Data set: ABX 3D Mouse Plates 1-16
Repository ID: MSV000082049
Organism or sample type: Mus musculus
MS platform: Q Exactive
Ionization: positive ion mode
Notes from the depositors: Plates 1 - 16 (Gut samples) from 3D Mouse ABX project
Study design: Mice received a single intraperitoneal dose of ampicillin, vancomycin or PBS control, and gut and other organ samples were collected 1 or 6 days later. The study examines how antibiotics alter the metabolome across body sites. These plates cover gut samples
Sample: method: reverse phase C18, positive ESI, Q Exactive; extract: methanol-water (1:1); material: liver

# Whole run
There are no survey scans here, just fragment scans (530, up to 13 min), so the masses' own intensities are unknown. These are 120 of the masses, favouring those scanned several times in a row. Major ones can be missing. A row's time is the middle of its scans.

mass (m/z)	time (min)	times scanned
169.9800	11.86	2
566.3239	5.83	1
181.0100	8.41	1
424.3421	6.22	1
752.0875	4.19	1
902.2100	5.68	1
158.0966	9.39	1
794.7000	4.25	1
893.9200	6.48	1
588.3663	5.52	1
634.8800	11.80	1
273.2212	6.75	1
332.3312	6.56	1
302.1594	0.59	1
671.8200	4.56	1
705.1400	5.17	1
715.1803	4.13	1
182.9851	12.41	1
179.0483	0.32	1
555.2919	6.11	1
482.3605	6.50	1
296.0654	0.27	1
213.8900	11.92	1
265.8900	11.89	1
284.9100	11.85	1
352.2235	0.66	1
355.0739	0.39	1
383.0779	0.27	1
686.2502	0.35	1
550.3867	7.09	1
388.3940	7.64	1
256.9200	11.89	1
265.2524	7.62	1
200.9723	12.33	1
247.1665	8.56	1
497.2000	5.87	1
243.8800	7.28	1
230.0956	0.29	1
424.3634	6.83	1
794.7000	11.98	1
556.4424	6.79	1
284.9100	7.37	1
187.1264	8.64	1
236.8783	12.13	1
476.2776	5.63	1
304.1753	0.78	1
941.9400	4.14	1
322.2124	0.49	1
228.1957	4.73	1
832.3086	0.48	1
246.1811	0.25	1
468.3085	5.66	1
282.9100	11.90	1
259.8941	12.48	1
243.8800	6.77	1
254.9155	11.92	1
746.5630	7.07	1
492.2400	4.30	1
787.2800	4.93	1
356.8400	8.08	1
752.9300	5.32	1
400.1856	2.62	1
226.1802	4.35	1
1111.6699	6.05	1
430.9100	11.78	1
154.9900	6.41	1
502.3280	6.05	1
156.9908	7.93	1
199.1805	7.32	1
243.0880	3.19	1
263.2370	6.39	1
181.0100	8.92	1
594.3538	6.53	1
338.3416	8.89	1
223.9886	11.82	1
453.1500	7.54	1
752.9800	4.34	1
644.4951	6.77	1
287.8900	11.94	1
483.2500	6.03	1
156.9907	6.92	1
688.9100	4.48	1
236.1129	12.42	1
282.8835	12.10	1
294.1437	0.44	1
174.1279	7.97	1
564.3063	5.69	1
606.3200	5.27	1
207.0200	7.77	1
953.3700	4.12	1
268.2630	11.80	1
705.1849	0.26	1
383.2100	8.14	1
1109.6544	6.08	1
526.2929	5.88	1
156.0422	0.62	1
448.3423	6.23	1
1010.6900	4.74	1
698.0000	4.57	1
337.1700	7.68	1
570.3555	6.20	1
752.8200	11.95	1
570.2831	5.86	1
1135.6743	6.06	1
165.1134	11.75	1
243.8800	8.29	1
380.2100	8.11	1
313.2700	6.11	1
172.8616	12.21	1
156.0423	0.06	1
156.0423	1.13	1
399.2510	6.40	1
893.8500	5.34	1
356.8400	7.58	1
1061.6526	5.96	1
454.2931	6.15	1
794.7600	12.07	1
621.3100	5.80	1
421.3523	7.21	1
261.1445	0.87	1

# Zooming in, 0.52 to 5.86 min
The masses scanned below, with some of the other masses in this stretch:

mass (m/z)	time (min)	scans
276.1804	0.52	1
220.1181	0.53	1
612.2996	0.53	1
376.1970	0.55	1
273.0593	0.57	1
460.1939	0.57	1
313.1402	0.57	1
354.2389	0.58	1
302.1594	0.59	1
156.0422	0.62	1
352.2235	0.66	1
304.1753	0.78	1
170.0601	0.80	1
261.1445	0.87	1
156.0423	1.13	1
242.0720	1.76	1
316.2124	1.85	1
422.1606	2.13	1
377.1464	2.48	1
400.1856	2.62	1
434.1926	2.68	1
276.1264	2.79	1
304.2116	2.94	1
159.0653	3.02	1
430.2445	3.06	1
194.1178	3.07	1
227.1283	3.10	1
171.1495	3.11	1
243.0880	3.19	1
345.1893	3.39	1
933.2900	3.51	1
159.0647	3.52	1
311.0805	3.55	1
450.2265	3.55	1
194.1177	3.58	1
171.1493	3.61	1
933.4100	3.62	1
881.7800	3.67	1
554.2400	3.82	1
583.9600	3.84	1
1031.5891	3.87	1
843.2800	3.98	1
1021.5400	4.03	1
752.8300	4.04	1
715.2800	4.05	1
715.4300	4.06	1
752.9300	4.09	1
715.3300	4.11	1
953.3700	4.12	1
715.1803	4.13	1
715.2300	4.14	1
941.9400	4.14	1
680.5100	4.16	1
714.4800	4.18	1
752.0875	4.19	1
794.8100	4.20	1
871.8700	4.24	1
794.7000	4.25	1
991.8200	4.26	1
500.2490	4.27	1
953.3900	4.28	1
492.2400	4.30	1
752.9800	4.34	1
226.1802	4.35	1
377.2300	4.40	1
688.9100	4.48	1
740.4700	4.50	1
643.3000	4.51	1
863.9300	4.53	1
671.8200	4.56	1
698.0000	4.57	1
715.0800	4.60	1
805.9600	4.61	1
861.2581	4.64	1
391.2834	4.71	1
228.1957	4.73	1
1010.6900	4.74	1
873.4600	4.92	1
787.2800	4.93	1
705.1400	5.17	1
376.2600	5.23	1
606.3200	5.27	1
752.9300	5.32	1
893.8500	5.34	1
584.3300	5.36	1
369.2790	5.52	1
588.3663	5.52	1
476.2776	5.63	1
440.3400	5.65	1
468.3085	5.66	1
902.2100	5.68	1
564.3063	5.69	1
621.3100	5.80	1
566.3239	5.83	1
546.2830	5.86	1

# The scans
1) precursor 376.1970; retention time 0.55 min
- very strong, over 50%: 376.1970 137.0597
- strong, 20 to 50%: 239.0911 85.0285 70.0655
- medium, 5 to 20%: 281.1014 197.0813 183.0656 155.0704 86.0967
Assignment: Ion formula C17H30NO8+; adduct and structure open. This scan alone may not settle the call.
Annotated peaks: 70.0655 C4H8N+; 85.0285 C4H5O2+; 86.0967 C5H12N+; 137.0597 C8H9O2+; 155.0704 C8H11O3+; 183.0656 C9H11O4+ (loss of C8H19NO4); 197.0813 C10H13O4+ (loss of C7H17NO4); 281.1014 C14H17O6+; 376.1970 C17H30NO8+ (precursor)

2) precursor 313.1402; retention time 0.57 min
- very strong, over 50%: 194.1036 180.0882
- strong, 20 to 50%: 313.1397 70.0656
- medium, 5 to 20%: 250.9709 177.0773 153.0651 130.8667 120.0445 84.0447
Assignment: Small ions: 84.0447 C4H6NO+, 70.0656 C4H8N+. Often a marker: 70.0656 (proline immonium); isomers are possible. Ranked ion formulas (unconfirmed): C15H25N2OS2+, score 0.18.

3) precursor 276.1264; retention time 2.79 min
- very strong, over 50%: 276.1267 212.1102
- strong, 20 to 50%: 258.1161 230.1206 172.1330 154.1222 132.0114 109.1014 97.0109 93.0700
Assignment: Tentatively 2-(7-carboxyheptyl)-1,3-thiazolidine-4-carboxylic acid, O=C(O)CCCCCCCC1NC(C(=O)O)CS1 (C12H21NO4S, [M+H]+).
Candidates for C12H21NO4S [M+H]+, with the chance of each: 2-(7-carboxyheptyl)-1,3-thiazolidine-4-carboxylic acid, O=C(O)CCCCCCCC1NC(C(=O)O)CS1 (67%); none of these (33%)
Annotated peaks: 93.0700 C7H9+ (loss of C5H13NO4S); 97.0109 C5H5S+ (loss of C7H17NO4); 109.1014 C8H13+ (loss of C4H9NO4S); 132.0114 C4H6NO2S+ (loss of C8H16O2); 154.1222 C9H16NO+ (loss of C3H6O3S); 172.1330 C9H18NO2+ (loss of C3H4O2S); 212.1102 C11H18NOS+ (loss of CH2O2 + H2O); 230.1206 C11H20NO2S+ (loss of CH2O2); 258.1161 C12H20NO3S+ (loss of H2O); 276.1267 C12H22NO4S+ (precursor)

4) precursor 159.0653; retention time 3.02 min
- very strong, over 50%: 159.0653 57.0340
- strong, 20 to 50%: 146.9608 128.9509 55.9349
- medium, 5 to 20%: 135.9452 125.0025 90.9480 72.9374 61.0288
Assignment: Ion formula probably C7H11O4+.

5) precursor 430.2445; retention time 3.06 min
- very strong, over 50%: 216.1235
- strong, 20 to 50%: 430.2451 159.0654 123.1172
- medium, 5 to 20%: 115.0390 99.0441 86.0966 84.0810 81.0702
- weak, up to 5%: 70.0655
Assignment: [M+H]+ of C21H35NO8, probably COC(=O)CCC(=O)OCCN1C(C)(C)CC(OC(=O)CCC(=O)OC)CC1(C)C. Class: Carboxylic acids and derivatives.
Candidates for C21H35NO8 [M+H]+, with the chance of each: COC(=O)CCC(=O)OCCN1C(C)(C)CC(OC(=O)CCC(=O)OC)CC1(C)C (77%); none of these (23%)
Annotated peaks: 70.0655 C4H8N+; 81.0702 C6H9+; 84.0810 C5H10N+ tetrahydropyridinium (piperidine type); 86.0966 C5H12N+; 99.0441 C5H7O2+; 115.0390 C5H7O3+; 123.1172 C9H15+; 159.0654 C7H11O4+; 216.1235 C10H18NO4+; 430.2451 C21H36NO8+ (precursor)

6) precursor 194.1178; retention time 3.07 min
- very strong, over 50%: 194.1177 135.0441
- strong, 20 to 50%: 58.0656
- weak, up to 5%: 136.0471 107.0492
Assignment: Tentatively (4-carboxyphenyl)methyl-trimethylazanium, C[N+](C)(C)Cc1ccc(C(=O)O)cc1 (C11H16NO2, [M]+).
Candidates for C11H16NO2 [M]+, with the chance of each: (4-carboxyphenyl)methyl-trimethylazanium, C[N+](C)(C)Cc1ccc(C(=O)O)cc1 (58%); (3-carboxyphenyl)methyl-trimethylazanium, C[N+](C)(C)Cc1cccc(C(=O)O)c1 (6%); none of these (36%)
Annotated peaks: 58.0656 C3H8N+ (loss of C8H8O2); 107.0492 C7H7O+ (loss of C4H9NO); 135.0441 C8H7O2+ (loss of C3H9N); 194.1177 C11H16NO2+ (precursor)

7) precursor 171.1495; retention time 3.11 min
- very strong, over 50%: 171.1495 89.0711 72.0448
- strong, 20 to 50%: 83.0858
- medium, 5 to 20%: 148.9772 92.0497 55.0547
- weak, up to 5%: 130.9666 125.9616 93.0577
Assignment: Ion C9H19N2O+, likely [M+H]+ of C9H18N2O; structure open.
Candidates for C9H18N2O [M+H]+, with the chance of each: 3-Cyclohexyl-1,1-dimethylurea, CN(C)C(=O)NC1CCCCC1 (28%); none of these (72%)
Annotated peaks: 55.0547 C4H7+ (loss of C5H12N2O); 72.0448 C3H6NO+ (loss of C6H13N); 83.0858 C6H11+ (loss of C3H8N2O); 89.0711 C3H9N2O+ (loss of C6H10); 92.0497 C6H6N+; 171.1495 C9H19N2O+ (precursor)

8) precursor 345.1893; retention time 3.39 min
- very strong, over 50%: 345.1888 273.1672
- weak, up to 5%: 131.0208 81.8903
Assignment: Ion formula probably C15H30NaO7+. Another ion of the same compound would help confirm this.
Annotated peaks: 273.1672 C12H26NaO5+ (loss of C3H4O2); 345.1888 C15H30NaO7+ (precursor)

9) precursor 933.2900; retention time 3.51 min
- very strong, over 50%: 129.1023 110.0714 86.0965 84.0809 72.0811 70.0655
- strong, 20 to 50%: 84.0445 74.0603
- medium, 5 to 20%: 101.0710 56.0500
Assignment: Small ions: 129.1023 C6H13N2O+, 110.0714 C5H8N3+, 101.0710 C4H9N2O+, 86.0965 C5H12N+, 84.0809 C5H10N+, 84.0445 C4H6NO+, 74.0603 C3H8NO+, 72.0811 C4H10N+, 70.0655 C4H8N+, 56.0500 C3H6N+. Often a marker: 110.0714 (histidine immonium), 86.0965 (leucine or isoleucine immonium), 84.0809 (lysine or pipecolate immonium); isomers are possible.

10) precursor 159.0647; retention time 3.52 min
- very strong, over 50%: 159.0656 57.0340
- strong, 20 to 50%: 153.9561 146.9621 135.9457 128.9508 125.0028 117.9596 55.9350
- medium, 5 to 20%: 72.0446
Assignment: Ion formula probably C7H11O4+.

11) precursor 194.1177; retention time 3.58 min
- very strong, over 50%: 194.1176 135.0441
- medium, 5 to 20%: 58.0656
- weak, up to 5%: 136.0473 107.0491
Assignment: Tentatively (4-carboxyphenyl)methyl-trimethylazanium, C[N+](C)(C)Cc1ccc(C(=O)O)cc1 (C11H16NO2, [M]+).
Candidates for C11H16NO2 [M]+, with the chance of each: (4-carboxyphenyl)methyl-trimethylazanium, C[N+](C)(C)Cc1ccc(C(=O)O)cc1 (58%); (3-carboxyphenyl)methyl-trimethylazanium, C[N+](C)(C)Cc1cccc(C(=O)O)c1 (6%); none of these (36%)
Annotated peaks: 58.0656 C3H8N+ (loss of C8H8O2); 107.0491 C7H7O+ (loss of C4H9NO); 135.0441 C8H7O2+ (loss of C3H9N); 194.1176 C11H16NO2+ (precursor)

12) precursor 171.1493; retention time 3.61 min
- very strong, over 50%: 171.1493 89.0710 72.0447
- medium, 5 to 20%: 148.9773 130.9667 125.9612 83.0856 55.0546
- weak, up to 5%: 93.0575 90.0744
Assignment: Ion C9H19N2O+, likely [M+H]+ of C9H18N2O; structure open.
Candidates for C9H18N2O [M+H]+, with the chance of each: 3-Cyclohexyl-1,1-dimethylurea, CN(C)C(=O)NC1CCCCC1 (28%); none of these (72%)
Annotated peaks: 55.0546 C4H7+ (loss of C5H12N2O); 72.0447 C3H6NO+ (loss of C6H13N); 83.0856 C6H11+ (loss of C3H8N2O); 89.0710 C3H9N2O+ (loss of C6H10); 171.1493 C9H19N2O+ (precursor)

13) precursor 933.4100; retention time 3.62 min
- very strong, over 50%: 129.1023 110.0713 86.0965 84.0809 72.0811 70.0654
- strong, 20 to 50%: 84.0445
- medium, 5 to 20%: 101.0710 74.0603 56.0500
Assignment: Small ions: 129.1023 C6H13N2O+, 110.0713 C5H8N3+, 101.0710 C4H9N2O+, 86.0965 C5H12N+, 84.0809 C5H10N+, 84.0445 C4H6NO+, 74.0603 C3H8NO+, 72.0811 C4H10N+, 70.0654 C4H8N+, 56.0500 C3H6N+. Often a marker: 110.0713 (histidine immonium), 86.0965 (leucine or isoleucine immonium), 84.0809 (lysine or pipecolate immonium); isomers are possible.

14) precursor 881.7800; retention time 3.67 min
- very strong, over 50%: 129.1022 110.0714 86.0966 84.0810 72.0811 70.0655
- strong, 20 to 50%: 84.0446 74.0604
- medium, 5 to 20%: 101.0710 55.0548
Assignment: Small ions: 129.1022 C6H13N2O+, 110.0714 C5H8N3+, 101.0710 C4H9N2O+, 86.0966 C5H12N+, 84.0810 C5H10N+, 84.0446 C4H6NO+, 74.0604 C3H8NO+, 72.0811 C4H10N+, 70.0655 C4H8N+, 55.0548 C4H7+. Often a marker: 110.0714 (histidine immonium), 86.0966 (leucine or isoleucine immonium), 84.0810 (lysine or pipecolate immonium); isomers are possible.

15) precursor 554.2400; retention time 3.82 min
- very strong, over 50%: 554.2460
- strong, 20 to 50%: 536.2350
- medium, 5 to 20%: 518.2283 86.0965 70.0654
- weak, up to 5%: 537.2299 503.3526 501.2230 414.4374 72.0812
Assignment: Small ions: 86.0965 C5H12N+, 72.0812 C4H10N+, 70.0654 C4H8N+. Often a marker: 86.0965 (leucine or isoleucine immonium), 70.0654 (proline immonium); isomers are possible.

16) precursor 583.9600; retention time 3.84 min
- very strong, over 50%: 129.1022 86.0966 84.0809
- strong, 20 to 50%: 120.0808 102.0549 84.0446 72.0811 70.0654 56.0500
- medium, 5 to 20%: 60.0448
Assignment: Small ions: 129.1022 C6H13N2O+, 120.0808 C8H10N+, 102.0549 C4H8NO2+, 86.0966 C5H12N+, 84.0809 C5H10N+, 84.0446 C4H6NO+, 72.0811 C4H10N+, 70.0654 C4H8N+, 60.0448 C2H6NO+, 56.0500 C3H6N+. Often a marker: 120.0808 (phenylalanine immonium), 86.0966 (leucine or isoleucine immonium), 84.0809 (lysine or pipecolate immonium); isomers are possible.

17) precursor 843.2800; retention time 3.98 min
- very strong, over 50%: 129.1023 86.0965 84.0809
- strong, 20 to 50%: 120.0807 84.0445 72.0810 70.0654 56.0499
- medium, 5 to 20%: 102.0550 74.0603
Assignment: Small ions: 129.1023 C6H13N2O+, 120.0807 C8H10N+, 102.0550 C4H8NO2+, 86.0965 C5H12N+, 84.0809 C5H10N+, 84.0445 C4H6NO+, 74.0603 C3H8NO+, 72.0810 C4H10N+, 70.0654 C4H8N+, 56.0499 C3H6N+. Often a marker: 120.0807 (phenylalanine immonium), 86.0965 (leucine or isoleucine immonium), 84.0809 (lysine or pipecolate immonium); isomers are possible.

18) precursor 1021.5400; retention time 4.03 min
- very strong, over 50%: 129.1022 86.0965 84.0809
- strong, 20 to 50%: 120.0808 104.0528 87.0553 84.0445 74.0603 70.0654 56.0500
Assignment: Small ions: 129.1022 C6H13N2O+, 120.0808 C8H10N+, 87.0553 C3H7N2O+, 86.0965 C5H12N+, 84.0809 C5H10N+, 84.0445 C4H6NO+, 74.0603 C3H8NO+, 70.0654 C4H8N+, 56.0500 C3H6N+. Often a marker: 120.0808 (phenylalanine immonium), 86.0965 (leucine or isoleucine immonium), 84.0809 (lysine or pipecolate immonium); isomers are possible.

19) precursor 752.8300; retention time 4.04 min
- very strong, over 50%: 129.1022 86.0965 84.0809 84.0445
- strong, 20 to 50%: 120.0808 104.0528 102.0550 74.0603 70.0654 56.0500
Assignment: Small ions: 129.1022 C6H13N2O+, 120.0808 C8H10N+, 102.0550 C4H8NO2+, 86.0965 C5H12N+, 84.0809 C5H10N+, 84.0445 C4H6NO+, 74.0603 C3H8NO+, 70.0654 C4H8N+, 56.0500 C3H6N+. Often a marker: 120.0808 (phenylalanine immonium), 86.0965 (leucine or isoleucine immonium), 84.0809 (lysine or pipecolate immonium); isomers are possible.

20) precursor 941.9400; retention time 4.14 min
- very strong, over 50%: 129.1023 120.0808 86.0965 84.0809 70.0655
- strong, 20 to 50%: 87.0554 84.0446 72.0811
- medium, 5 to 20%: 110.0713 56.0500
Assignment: Small ions: 129.1023 C6H13N2O+, 120.0808 C8H10N+, 110.0713 C5H8N3+, 87.0554 C3H7N2O+, 86.0965 C5H12N+, 84.0809 C5H10N+, 84.0446 C4H6NO+, 72.0811 C4H10N+, 70.0655 C4H8N+, 56.0500 C3H6N+. Often a marker: 120.0808 (phenylalanine immonium), 110.0713 (histidine immonium), 86.0965 (leucine or isoleucine immonium); isomers are possible.

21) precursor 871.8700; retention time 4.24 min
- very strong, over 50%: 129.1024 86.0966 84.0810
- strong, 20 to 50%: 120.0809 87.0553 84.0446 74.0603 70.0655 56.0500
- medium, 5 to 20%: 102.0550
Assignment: Small ions: 129.1024 C6H13N2O+, 120.0809 C8H10N+, 102.0550 C4H8NO2+, 87.0553 C3H7N2O+, 86.0966 C5H12N+, 84.0810 C5H10N+, 84.0446 C4H6NO+, 74.0603 C3H8NO+, 70.0655 C4H8N+, 56.0500 C3H6N+. Often a marker: 120.0809 (phenylalanine immonium), 86.0966 (leucine or isoleucine immonium), 84.0810 (lysine or pipecolate immonium); isomers are possible.

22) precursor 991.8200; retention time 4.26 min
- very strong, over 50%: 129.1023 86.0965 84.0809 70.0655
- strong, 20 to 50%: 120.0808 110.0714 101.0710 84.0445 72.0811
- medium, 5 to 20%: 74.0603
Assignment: Small ions: 129.1023 C6H13N2O+, 120.0808 C8H10N+, 110.0714 C5H8N3+, 101.0710 C4H9N2O+, 86.0965 C5H12N+, 84.0809 C5H10N+, 84.0445 C4H6NO+, 74.0603 C3H8NO+, 72.0811 C4H10N+, 70.0655 C4H8N+. Often a marker: 120.0808 (phenylalanine immonium), 110.0714 (histidine immonium), 86.0965 (leucine or isoleucine immonium); isomers are possible.

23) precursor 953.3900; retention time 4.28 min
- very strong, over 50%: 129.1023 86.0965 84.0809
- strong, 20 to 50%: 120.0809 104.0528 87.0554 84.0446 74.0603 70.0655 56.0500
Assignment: Small ions: 129.1023 C6H13N2O+, 120.0809 C8H10N+, 87.0554 C3H7N2O+, 86.0965 C5H12N+, 84.0809 C5H10N+, 84.0446 C4H6NO+, 74.0603 C3H8NO+, 70.0655 C4H8N+, 56.0500 C3H6N+. Often a marker: 120.0809 (phenylalanine immonium), 86.0965 (leucine or isoleucine immonium), 84.0809 (lysine or pipecolate immonium); isomers are possible.

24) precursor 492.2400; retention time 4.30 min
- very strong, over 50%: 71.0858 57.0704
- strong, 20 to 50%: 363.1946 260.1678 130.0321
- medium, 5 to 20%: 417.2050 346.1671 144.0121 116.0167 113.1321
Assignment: Ion C21H38N3O8S+, likely [M+H]+ of C21H37N3O8S; structure open. Class: Carboxylic acids and derivatives.
Candidates for C21H37N3O8S [M+H]+, with the chance of each: CCCCC(CC)COC(=O)CCSCC(NC(=O)CCC(N)C(=O)O)C(=O)NCC(=O)O (in silico) (13%); CCCCCCCCOC(=O)CCSCC(NC(=O)CCC(N)C(=O)O)C(=O)NCC(=O)O (in silico) (4%); none of these (83%)
Annotated peaks: 57.0704 C4H9+; 71.0858 C5H11+; 113.1321 C8H17+; 116.0167 C4H6NOS+; 130.0321 C5H8NOS+; 144.0121 C5H6NO2S+; 260.1678 C13H26NO2S+; 346.1671 C16H28NO5S+ (loss of C5H10N2O3); 363.1946 C16H31N2O5S+ (loss of C5H7NO3); 417.2050 C19H33N2O6S+ (loss of C2H5NO2)

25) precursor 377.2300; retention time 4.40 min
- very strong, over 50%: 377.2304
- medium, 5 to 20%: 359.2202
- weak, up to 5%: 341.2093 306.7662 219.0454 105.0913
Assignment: Ion formula C20H34NaO5+; adduct and structure open.
Annotated peaks: 105.0913 C5H13O2+; 359.2202 C20H32NaO4+ (loss of H2O); 377.2304 C20H34NaO5+ (precursor)

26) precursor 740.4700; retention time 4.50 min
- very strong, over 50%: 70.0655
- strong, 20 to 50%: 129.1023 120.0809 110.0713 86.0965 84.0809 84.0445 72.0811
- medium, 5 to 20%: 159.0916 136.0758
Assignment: Small ions: 159.0916 C10H11N2+, 136.0758 C8H10NO+, 129.1023 C6H13N2O+, 120.0809 C8H10N+, 110.0713 C5H8N3+, 86.0965 C5H12N+, 84.0809 C5H10N+, 84.0445 C4H6NO+, 72.0811 C4H10N+, 70.0655 C4H8N+. Often a marker: 136.0758 (tyrosine immonium), 120.0809 (phenylalanine immonium), 110.0713 (histidine immonium); isomers are possible. Ranked ion formulas (unconfirmed): C38H66N3O11+, score 0.18.

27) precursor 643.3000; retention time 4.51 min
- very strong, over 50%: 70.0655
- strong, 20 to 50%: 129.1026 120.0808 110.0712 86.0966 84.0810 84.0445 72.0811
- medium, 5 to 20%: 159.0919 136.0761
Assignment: Small ions: 159.0919 C10H11N2+, 136.0761 C8H10NO+, 129.1026 C6H13N2O+, 120.0808 C8H10N+, 110.0712 C5H8N3+, 86.0966 C5H12N+, 84.0810 C5H10N+, 84.0445 C4H6NO+, 72.0811 C4H10N+, 70.0655 C4H8N+. Often a marker: 136.0761 (tyrosine immonium), 120.0808 (phenylalanine immonium), 110.0712 (histidine immonium); isomers are possible.

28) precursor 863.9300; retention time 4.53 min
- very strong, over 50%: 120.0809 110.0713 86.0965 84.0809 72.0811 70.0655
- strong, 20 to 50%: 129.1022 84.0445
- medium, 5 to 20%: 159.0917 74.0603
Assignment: Small ions: 159.0917 C10H11N2+, 129.1022 C6H13N2O+, 120.0809 C8H10N+, 110.0713 C5H8N3+, 86.0965 C5H12N+, 84.0809 C5H10N+, 84.0445 C4H6NO+, 74.0603 C3H8NO+, 72.0811 C4H10N+, 70.0655 C4H8N+. Often a marker: 159.0917 (tryptophan immonium), 120.0809 (phenylalanine immonium), 110.0713 (histidine immonium); isomers are possible.

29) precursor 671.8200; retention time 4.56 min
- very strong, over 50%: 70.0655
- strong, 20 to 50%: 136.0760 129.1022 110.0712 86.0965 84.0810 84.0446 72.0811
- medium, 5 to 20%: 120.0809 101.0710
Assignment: Small ions: 136.0760 C8H10NO+, 129.1022 C6H13N2O+, 120.0809 C8H10N+, 110.0712 C5H8N3+, 101.0710 C4H9N2O+, 86.0965 C5H12N+, 84.0810 C5H10N+, 84.0446 C4H6NO+, 72.0811 C4H10N+, 70.0655 C4H8N+. Often a marker: 136.0760 (tyrosine immonium), 120.0809 (phenylalanine immonium), 110.0712 (histidine immonium); isomers are possible.

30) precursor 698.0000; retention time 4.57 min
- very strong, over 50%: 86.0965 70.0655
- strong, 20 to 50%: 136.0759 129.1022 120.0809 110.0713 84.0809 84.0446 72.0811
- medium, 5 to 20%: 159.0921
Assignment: Small ions: 159.0921 C10H11N2+, 136.0759 C8H10NO+, 129.1022 C6H13N2O+, 120.0809 C8H10N+, 110.0713 C5H8N3+, 86.0965 C5H12N+, 84.0809 C5H10N+, 84.0446 C4H6NO+, 72.0811 C4H10N+, 70.0655 C4H8N+. Often a marker: 159.0921 (tryptophan immonium), 136.0759 (tyrosine immonium), 120.0809 (phenylalanine immonium); isomers are possible.

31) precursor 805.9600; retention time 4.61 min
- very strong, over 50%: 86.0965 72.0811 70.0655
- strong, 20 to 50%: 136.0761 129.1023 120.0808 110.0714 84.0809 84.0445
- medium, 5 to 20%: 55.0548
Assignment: Small ions: 136.0761 C8H10NO+, 129.1023 C6H13N2O+, 120.0808 C8H10N+, 110.0714 C5H8N3+, 86.0965 C5H12N+, 84.0809 C5H10N+, 84.0445 C4H6NO+, 72.0811 C4H10N+, 70.0655 C4H8N+, 55.0548 C4H7+. Often a marker: 136.0761 (tyrosine immonium), 120.0808 (phenylalanine immonium), 110.0714 (histidine immonium); isomers are possible.

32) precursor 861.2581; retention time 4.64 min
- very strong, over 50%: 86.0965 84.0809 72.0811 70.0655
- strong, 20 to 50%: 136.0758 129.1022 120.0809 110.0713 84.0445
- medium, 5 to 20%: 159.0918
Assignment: Small ions: 159.0918 C10H11N2+, 136.0758 C8H10NO+, 129.1022 C6H13N2O+, 120.0809 C8H10N+, 110.0713 C5H8N3+, 86.0965 C5H12N+, 84.0809 C5H10N+, 84.0445 C4H6NO+, 72.0811 C4H10N+, 70.0655 C4H8N+. Often a marker: 159.0918 (tryptophan immonium), 136.0758 (tyrosine immonium), 120.0809 (phenylalanine immonium); isomers are possible.

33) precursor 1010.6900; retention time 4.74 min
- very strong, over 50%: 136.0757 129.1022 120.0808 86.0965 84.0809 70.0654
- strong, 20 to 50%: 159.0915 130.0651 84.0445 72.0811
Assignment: Small ions: 159.0915 C10H11N2+, 136.0757 C8H10NO+, 130.0651 C9H8N+, 129.1022 C6H13N2O+, 120.0808 C8H10N+, 86.0965 C5H12N+, 84.0809 C5H10N+, 84.0445 C4H6NO+, 72.0811 C4H10N+, 70.0654 C4H8N+. Often a marker: 159.0915 (tryptophan immonium), 136.0757 (tyrosine immonium), 130.0651 (indole methylene); isomers are possible.

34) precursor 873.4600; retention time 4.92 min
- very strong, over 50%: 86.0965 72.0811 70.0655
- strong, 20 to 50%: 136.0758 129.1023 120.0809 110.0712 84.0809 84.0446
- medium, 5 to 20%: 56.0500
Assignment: Small ions: 136.0758 C8H10NO+, 129.1023 C6H13N2O+, 120.0809 C8H10N+, 110.0712 C5H8N3+, 86.0965 C5H12N+, 84.0809 C5H10N+, 84.0446 C4H6NO+, 72.0811 C4H10N+, 70.0655 C4H8N+, 56.0500 C3H6N+. Often a marker: 136.0758 (tyrosine immonium), 120.0809 (phenylalanine immonium), 110.0712 (histidine immonium); isomers are possible.

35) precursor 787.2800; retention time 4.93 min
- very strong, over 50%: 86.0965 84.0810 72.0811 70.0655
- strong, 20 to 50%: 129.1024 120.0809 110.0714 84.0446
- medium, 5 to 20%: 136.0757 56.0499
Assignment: Small ions: 136.0757 C8H10NO+, 129.1024 C6H13N2O+, 120.0809 C8H10N+, 110.0714 C5H8N3+, 86.0965 C5H12N+, 84.0810 C5H10N+, 84.0446 C4H6NO+, 72.0811 C4H10N+, 70.0655 C4H8N+, 56.0499 C3H6N+. Often a marker: 136.0757 (tyrosine immonium), 120.0809 (phenylalanine immonium), 110.0714 (histidine immonium); isomers are possible.

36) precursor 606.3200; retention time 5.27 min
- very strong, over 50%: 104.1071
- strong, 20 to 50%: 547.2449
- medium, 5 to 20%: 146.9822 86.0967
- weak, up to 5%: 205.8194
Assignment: Best formula C30H42F3N7OS as [M+H]+; not identified further.
Annotated peaks: 86.0967 C5H12N+; 104.1071 C5H14NO+; 146.9822 C4HF2N2S+; 547.2449 C27H34F3N6OS+ (loss of C3H9N)

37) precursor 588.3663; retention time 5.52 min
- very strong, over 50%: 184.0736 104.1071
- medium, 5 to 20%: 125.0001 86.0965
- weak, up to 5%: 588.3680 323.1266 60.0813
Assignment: [M+H]+ of PC 22:3, C30H54NO8P.
Annotated peaks: 60.0813 C3H10N+; 86.0965 C5H12N+; 104.1071 C5H14NO+; 125.0001 C2H6O4P+; 184.0736 C5H15NO4P+; 588.3680 C30H55NO8P+ (precursor)

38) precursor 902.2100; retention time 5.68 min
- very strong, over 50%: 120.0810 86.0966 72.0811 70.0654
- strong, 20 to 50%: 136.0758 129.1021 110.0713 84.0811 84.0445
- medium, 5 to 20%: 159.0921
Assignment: Small ions: 159.0921 C10H11N2+, 136.0758 C8H10NO+, 129.1021 C6H13N2O+, 120.0810 C8H10N+, 110.0713 C5H8N3+, 86.0966 C5H12N+, 84.0811 C5H10N+, 84.0445 C4H6NO+, 72.0811 C4H10N+, 70.0654 C4H8N+. Often a marker: 159.0921 (tryptophan immonium), 136.0758 (tyrosine immonium), 120.0810 (phenylalanine immonium); isomers are possible.

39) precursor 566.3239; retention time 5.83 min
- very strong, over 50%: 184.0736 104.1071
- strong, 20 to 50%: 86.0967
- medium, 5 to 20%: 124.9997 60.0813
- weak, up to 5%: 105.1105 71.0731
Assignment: Ion formula probably C30H49NO7P+.
Annotated peaks: 60.0813 C3H10N+; 86.0967 C5H12N+; 104.1071 C5H14NO+; 124.9997 C2H6O4P+; 184.0736 C5H15NO4P+

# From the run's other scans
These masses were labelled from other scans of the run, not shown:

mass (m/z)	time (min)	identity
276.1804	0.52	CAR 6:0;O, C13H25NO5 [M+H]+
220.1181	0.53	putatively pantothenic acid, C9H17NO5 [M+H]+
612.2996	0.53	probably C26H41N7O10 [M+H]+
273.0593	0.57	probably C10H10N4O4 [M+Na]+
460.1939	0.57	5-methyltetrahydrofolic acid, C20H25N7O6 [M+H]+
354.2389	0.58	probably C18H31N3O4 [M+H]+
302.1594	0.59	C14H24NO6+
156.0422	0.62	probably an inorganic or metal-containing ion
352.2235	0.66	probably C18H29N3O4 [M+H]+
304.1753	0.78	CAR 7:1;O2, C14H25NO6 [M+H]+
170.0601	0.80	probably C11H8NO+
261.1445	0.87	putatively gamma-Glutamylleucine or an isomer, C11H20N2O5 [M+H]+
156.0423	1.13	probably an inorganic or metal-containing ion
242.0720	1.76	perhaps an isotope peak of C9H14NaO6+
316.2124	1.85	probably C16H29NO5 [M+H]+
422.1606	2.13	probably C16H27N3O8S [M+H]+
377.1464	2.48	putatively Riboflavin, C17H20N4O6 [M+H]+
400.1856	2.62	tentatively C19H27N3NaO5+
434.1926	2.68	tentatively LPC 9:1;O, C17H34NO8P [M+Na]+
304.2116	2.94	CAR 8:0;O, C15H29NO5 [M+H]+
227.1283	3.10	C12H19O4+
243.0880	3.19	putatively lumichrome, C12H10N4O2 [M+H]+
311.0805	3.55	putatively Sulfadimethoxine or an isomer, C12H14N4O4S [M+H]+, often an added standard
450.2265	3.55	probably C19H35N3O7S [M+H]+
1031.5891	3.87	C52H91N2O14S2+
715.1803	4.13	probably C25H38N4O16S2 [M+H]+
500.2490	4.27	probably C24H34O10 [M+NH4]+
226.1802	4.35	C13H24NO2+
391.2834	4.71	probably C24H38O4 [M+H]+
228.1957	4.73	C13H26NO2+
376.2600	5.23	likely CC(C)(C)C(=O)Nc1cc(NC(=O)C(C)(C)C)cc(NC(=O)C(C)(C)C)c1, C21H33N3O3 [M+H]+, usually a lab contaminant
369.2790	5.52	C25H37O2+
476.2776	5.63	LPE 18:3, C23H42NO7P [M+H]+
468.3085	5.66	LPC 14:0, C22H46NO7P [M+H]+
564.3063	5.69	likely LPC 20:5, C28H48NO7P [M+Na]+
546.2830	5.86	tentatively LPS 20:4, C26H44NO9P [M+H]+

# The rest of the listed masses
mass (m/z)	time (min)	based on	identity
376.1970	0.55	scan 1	probably C17H30NO8+
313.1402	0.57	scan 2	not assigned
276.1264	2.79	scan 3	tentatively 2-(7-carboxyheptyl)-1,3-thiazolidine-4-carboxylic acid, C12H21NO4S [M+H]+
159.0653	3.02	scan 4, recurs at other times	tentatively C7H11O4+ (perhaps background, or a peak's tail)
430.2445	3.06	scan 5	likely COC(=O)CCC(=O)OCCN1C(C)(C)CC(OC(=O)CCC(=O)OC)CC1(C)C, C21H35NO8 [M+H]+, usually a lab contaminant
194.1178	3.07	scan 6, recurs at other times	tentatively (4-carboxyphenyl)methyl-trimethylazanium, C11H16NO2 [M]+, usually a lab contaminant (perhaps background, or a peak's tail)
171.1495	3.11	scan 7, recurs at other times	probably C9H18N2O [M+H]+ (perhaps background, or a peak's tail)
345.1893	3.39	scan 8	tentatively C15H30NaO7+
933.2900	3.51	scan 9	not assigned
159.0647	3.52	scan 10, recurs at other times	tentatively C7H11O4+ (perhaps background, or a peak's tail)
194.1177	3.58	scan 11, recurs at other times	tentatively (4-carboxyphenyl)methyl-trimethylazanium, C11H16NO2 [M]+, usually a lab contaminant (perhaps background, or a peak's tail)
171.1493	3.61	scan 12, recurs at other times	probably C9H18N2O [M+H]+ (perhaps background, or a peak's tail)
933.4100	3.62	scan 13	not assigned
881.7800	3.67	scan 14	not assigned
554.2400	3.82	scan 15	not assigned
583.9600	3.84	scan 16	not assigned
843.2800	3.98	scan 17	not assigned
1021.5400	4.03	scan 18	not assigned
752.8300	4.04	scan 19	not assigned
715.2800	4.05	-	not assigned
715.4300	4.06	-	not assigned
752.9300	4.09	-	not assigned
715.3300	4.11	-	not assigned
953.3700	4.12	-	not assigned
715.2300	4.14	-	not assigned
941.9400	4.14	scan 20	not assigned
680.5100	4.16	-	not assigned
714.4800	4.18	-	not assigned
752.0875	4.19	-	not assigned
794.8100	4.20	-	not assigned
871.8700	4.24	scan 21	not assigned
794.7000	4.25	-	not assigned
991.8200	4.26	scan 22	not assigned
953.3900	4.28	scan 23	not assigned
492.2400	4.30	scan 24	probably C21H37N3O8S [M+H]+
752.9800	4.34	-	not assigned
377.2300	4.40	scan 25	C20H34NaO5+
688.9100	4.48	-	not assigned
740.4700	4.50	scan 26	not assigned
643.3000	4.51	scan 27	not assigned
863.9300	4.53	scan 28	not assigned
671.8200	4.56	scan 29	not assigned
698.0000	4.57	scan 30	not assigned
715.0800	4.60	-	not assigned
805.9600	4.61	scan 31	not assigned
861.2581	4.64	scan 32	not assigned
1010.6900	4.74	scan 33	not assigned
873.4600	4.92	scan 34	not assigned
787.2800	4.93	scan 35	not assigned
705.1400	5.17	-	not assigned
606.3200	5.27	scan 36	probably C30H42F3N7OS [M+H]+
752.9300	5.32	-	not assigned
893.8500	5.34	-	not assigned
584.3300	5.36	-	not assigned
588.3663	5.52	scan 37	PC 22:3, C30H54NO8P [M+H]+
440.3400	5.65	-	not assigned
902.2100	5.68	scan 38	not assigned
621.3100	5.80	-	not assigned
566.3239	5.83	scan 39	tentatively C30H49NO7P+